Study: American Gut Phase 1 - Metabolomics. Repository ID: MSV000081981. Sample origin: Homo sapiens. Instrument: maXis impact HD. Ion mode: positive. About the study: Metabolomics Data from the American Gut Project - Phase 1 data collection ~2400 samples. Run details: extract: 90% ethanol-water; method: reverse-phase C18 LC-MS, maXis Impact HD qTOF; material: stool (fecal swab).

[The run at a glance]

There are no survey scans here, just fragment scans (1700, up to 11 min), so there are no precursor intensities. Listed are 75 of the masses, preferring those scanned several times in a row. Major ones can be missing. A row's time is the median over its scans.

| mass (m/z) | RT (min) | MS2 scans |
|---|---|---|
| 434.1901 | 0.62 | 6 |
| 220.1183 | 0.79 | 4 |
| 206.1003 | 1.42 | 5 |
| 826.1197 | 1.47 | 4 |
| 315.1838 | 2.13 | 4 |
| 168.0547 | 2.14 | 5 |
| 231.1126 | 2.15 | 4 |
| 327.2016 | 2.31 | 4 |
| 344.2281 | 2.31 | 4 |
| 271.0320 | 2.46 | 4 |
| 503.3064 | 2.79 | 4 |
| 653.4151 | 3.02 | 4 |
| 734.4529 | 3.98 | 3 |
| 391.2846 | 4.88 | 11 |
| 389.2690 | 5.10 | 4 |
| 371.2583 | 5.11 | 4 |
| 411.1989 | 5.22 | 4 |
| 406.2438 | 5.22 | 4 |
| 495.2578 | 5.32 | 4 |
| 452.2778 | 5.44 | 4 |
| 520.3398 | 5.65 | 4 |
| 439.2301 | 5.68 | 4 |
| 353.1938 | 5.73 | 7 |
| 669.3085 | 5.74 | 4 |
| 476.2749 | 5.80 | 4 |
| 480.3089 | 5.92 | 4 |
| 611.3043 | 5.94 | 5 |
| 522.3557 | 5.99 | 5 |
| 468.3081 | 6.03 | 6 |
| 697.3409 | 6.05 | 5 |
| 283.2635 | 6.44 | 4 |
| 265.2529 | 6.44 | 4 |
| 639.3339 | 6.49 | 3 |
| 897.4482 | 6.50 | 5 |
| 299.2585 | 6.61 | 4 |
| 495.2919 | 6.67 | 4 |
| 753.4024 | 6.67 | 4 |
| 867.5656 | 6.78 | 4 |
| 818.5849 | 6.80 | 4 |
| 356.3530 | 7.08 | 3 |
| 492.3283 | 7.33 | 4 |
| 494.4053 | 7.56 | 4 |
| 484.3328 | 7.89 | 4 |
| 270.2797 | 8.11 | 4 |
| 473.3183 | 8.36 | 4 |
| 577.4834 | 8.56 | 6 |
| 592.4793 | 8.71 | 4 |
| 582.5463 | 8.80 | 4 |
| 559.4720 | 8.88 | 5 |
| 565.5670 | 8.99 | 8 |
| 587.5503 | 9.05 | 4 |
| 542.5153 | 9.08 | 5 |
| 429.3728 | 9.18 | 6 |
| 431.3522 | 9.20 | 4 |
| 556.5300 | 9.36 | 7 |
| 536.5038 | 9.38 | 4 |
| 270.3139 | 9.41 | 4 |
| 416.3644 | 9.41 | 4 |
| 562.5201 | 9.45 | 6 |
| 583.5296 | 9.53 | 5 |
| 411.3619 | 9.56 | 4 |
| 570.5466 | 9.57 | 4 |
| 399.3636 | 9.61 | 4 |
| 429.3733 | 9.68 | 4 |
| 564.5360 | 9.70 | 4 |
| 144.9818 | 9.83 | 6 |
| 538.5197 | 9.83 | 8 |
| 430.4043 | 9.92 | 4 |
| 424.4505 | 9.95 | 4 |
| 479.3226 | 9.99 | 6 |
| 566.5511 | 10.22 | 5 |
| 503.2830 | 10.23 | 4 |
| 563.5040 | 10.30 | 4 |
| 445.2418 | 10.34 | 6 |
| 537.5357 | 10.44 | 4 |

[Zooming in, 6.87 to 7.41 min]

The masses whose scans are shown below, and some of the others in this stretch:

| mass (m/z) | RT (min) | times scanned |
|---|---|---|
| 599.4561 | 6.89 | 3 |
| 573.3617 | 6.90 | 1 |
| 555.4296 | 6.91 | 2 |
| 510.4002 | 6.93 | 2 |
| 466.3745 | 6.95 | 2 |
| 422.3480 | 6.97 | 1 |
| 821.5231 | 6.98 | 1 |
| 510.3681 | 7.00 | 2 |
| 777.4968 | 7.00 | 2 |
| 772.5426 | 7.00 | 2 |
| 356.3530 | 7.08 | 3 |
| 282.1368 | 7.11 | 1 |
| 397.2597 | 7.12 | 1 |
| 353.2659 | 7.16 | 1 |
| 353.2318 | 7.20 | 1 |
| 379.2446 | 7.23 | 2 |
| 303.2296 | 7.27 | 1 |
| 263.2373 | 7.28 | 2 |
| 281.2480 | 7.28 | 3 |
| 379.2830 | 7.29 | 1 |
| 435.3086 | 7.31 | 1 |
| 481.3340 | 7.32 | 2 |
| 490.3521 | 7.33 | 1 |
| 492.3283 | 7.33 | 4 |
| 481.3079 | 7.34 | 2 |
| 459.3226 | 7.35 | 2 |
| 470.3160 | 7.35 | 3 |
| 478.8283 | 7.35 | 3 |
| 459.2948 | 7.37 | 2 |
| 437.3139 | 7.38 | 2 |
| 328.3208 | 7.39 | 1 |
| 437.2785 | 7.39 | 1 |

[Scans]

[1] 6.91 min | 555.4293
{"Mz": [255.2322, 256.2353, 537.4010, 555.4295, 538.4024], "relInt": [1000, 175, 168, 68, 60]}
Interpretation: Best ion formula, uncertain: C29H61O9+. The selected precursor is its M+2 isotope peak.

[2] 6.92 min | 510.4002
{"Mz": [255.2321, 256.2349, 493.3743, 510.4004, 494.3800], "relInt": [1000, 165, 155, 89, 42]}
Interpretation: Tentatively CCCCCCCCCCCCCC(=O)OCCOCCOCCOCCOCCOCCO or a related isomer (C26H52O8, [M+NH4]+). Class: Fatty Acyls.

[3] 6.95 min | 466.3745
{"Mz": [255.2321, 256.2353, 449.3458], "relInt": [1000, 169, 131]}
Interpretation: Tentatively CCCCCCCCCCCCCC(=O)OCCOCCOCCOCCOCCO or a related isomer (C24H48O7, [M+NH4]+). Class: Fatty Acyls.

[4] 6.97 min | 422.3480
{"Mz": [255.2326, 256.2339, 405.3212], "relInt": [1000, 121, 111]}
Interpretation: Precursor loses NH3 to 405.3212. The ion is C22H48NO6+. Much of the strong signal is not assigned to this ion.

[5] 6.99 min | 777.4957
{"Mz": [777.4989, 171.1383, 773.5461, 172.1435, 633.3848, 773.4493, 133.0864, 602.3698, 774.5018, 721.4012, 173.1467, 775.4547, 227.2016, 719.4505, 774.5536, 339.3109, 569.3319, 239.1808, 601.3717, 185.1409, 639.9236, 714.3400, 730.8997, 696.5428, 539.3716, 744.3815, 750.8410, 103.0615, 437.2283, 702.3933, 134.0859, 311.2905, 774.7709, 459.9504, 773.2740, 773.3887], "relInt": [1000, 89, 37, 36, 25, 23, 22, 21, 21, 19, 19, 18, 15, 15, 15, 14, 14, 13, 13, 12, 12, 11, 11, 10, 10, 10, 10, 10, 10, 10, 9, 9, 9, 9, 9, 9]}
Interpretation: Best ion formula, uncertain: C38H74NaO14+. This scan alone may not settle the call.

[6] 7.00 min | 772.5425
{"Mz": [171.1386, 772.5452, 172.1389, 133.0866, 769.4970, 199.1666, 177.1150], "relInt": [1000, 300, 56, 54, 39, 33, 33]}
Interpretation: Tentatively CCCCCCCC(=O)OCCOCCOCCOCCOCCOCCOCCOCCOCCOCCOCCOC(=O)CCCCCCC or a related isomer (C38H74O14, [M+NH4]+). This scan alone may not settle the call.
Chance of each structure for C38H74O14 [M+NH4]+: CCCCCCCC(=O)OCCOCCOCCOCCOCCOCCOCCOCCOCCOCCOCCOC(=O)CCCCCCC 0.23; CCCCCCCCCC(=O)OCCOCCOCCOCCOCCOCCOCCOCCOCCOCCOCCOC(=O)CCCCC 0.19; CCCCCCCC(=O)OCCOCCOCCOCCOCCOCCOCCOCCOCCOCCOCCOC(=O)C(CC)CCCC 0.11; CCCCC(CC)C(=O)OCCOCCOCCOCCOCCOCCOCCOCCOCCOCCOCCOC(=O)C(CC)CCCC 0.04; other 0.43

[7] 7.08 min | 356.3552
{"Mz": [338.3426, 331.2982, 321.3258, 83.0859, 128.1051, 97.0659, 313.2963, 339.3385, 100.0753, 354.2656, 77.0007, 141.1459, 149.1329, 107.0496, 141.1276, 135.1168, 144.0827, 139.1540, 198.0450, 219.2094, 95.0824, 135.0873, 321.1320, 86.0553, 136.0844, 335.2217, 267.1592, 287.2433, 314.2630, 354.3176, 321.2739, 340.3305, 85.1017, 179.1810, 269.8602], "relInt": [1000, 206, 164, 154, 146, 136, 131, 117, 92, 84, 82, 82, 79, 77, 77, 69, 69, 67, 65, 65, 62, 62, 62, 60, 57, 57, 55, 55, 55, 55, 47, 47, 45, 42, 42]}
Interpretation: Low-mass fragments fit 141.1276 C9H17O+, 135.1168 C10H15+, 100.0753 C5H10NO+, 83.0859 C6H11+.

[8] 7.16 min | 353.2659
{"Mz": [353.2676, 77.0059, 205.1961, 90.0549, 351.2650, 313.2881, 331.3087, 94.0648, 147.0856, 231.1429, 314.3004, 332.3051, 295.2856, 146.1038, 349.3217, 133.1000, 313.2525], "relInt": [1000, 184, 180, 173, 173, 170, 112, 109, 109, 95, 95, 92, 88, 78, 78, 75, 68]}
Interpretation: The ion is C19H38NaO4+. This ion alone may not settle the call.

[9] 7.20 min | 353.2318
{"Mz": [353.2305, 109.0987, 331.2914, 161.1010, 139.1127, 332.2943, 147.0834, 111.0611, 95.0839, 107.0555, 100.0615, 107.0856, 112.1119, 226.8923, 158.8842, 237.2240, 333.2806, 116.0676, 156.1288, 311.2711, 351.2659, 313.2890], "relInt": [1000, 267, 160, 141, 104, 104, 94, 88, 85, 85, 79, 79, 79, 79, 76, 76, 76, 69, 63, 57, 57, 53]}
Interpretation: Best ion formula, uncertain: C20H33O5+. This ion alone may not settle the call.

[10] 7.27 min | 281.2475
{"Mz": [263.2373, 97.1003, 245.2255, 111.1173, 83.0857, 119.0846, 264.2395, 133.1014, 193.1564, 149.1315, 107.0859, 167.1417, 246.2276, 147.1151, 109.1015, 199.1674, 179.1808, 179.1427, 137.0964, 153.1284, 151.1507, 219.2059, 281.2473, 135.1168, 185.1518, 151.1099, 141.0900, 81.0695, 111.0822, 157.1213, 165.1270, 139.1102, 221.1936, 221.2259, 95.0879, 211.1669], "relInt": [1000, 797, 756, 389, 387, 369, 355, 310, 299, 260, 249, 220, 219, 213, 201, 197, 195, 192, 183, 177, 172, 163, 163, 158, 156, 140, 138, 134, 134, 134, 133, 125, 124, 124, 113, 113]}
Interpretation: Precursor loses H2O to 263.2373, 2 H2O to 245.2255, C2H4O2 to 221.2259. Ion C18H33O2+, likely [M+H]+ of C18H32O2; structure open. Class: Fatty Acyls.

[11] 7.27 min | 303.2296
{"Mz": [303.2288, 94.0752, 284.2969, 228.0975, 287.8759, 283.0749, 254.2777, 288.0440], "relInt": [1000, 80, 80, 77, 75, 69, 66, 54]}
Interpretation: Elutes with scan 10, and the two masses fit one molecule, C18H32O2, as [M+H]+ there and [M+Na]+ here. The ion is then C18H32NaO2+.

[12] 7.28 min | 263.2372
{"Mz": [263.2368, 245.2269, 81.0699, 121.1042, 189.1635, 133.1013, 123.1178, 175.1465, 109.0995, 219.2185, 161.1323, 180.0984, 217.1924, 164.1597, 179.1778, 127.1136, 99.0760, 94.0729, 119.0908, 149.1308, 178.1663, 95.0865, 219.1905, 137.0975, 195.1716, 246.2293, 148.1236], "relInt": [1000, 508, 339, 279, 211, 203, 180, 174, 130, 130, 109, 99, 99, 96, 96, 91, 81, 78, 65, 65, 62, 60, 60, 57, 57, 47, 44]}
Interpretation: Comes out with scan 10, and the two masses fit one molecule, C18H32O2, as [M+H]+ there and [M+H-H2O]+ here. The ion is then C18H31O+.

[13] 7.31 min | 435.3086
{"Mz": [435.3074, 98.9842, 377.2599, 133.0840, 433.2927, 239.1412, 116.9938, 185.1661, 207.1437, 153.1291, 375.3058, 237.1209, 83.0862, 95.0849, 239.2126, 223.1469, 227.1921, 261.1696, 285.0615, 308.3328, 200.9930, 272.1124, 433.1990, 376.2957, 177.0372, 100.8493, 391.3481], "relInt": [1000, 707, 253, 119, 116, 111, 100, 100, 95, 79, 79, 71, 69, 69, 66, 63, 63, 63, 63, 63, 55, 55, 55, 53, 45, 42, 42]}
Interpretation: Tentatively CCCCCC=CCC=CCCCCCCCC(=O)OCCOCCOCCO or a related isomer (C24H44O5, [M+Na]+). This ion alone may not settle the call.

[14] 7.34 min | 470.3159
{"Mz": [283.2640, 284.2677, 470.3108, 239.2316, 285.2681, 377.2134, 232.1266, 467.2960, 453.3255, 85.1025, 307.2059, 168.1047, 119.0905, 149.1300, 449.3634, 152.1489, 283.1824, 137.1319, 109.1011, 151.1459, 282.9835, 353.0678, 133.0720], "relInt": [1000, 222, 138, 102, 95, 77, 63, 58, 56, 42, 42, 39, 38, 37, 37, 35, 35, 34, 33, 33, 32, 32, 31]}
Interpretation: Best ion formula, uncertain: C22H48NO7S+.

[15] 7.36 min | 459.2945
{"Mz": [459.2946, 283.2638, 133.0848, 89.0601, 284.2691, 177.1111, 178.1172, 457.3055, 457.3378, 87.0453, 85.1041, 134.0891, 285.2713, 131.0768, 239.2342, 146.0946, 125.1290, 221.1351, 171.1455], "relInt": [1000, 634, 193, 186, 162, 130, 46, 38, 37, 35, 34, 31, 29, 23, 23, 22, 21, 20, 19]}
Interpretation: Best ion formula, uncertain: C24H43O8+. This scan alone may not settle the call.

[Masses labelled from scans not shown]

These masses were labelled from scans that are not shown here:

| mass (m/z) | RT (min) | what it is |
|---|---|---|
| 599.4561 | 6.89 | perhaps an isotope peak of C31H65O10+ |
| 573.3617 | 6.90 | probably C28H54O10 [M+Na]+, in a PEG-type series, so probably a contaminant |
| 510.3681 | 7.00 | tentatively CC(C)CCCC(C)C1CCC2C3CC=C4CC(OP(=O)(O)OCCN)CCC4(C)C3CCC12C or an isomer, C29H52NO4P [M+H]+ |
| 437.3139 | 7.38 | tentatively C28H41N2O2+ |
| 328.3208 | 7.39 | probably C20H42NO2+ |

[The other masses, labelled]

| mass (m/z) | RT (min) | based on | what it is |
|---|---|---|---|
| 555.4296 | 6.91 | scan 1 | perhaps an isotope peak of C29H61O9+ |
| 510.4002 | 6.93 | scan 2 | tentatively CCCCCCCCCCCCCC(=O)OCCOCCOCCOCCOCCOCCO or an isomer, C26H52O8 [M+NH4]+, usually a lab contaminant |
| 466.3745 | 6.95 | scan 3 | tentatively CCCCCCCCCCCCCC(=O)OCCOCCOCCOCCOCCO or an isomer, C24H48O7 [M+NH4]+, usually a lab contaminant |
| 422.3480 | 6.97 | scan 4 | probably C22H48NO6+ (the spectrum may be mixed) |
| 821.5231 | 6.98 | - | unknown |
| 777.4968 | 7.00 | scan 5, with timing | probably [M+Na]+ of the molecule that gives 772.5426 (C38H74O14), usually a lab contaminant |
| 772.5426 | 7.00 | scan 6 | tentatively CCCCCCCC(=O)OCCOCCOCCOCCOCCOCCOCCOCCOCCOCCOCCOC(=O)CCCCCCC or an isomer, C38H74O14 [M+NH4]+, usually a lab contaminant |
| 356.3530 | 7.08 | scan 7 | unknown |
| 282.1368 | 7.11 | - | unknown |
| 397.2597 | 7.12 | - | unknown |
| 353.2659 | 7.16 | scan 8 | probably C19H38NaO4+ |
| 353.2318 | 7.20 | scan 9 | tentatively C20H33O5+ |
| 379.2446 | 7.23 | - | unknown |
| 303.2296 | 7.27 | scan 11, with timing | probably [M+Na]+ of the molecule that gives 281.2480 (C18H32O2) |
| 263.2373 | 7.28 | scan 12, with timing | probably [M+H-H2O]+ of the molecule that gives 281.2480 (C18H32O2) |
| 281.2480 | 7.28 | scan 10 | probably C18H32O2 [M+H]+ |
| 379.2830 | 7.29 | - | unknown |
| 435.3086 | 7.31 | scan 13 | tentatively CCCCCC=CCC=CCCCCCCCC(=O)OCCOCCOCCO or an isomer, C24H44O5 [M+Na]+, usually a lab contaminant |
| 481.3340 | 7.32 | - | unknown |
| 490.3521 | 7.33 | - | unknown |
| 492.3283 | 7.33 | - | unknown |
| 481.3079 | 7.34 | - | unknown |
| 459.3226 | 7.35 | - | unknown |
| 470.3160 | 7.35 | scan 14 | tentatively C22H48NO7S+ |
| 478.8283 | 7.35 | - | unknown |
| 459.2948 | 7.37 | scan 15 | tentatively C24H43O8+ |
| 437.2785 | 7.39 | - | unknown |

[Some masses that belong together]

- At 7.00 min, 2 masses probably come from one molecule, tentatively CCCCCCCC(=O)OCCOCCOCCOCCOCCOCCOCCOCCOCCOCCOCCOC(=O)CCCCCCC or an isomer (C38H74O14), usually a lab contaminant: 772.5426 [M+NH4]+ and 777.4968 [M+Na]+.
- At 7.28 min, 3 masses probably come from one molecule, C18H32O2: 281.2480 [M+H]+, 303.2296 [M+Na]+ and 263.2373 [M+H-H2O]+.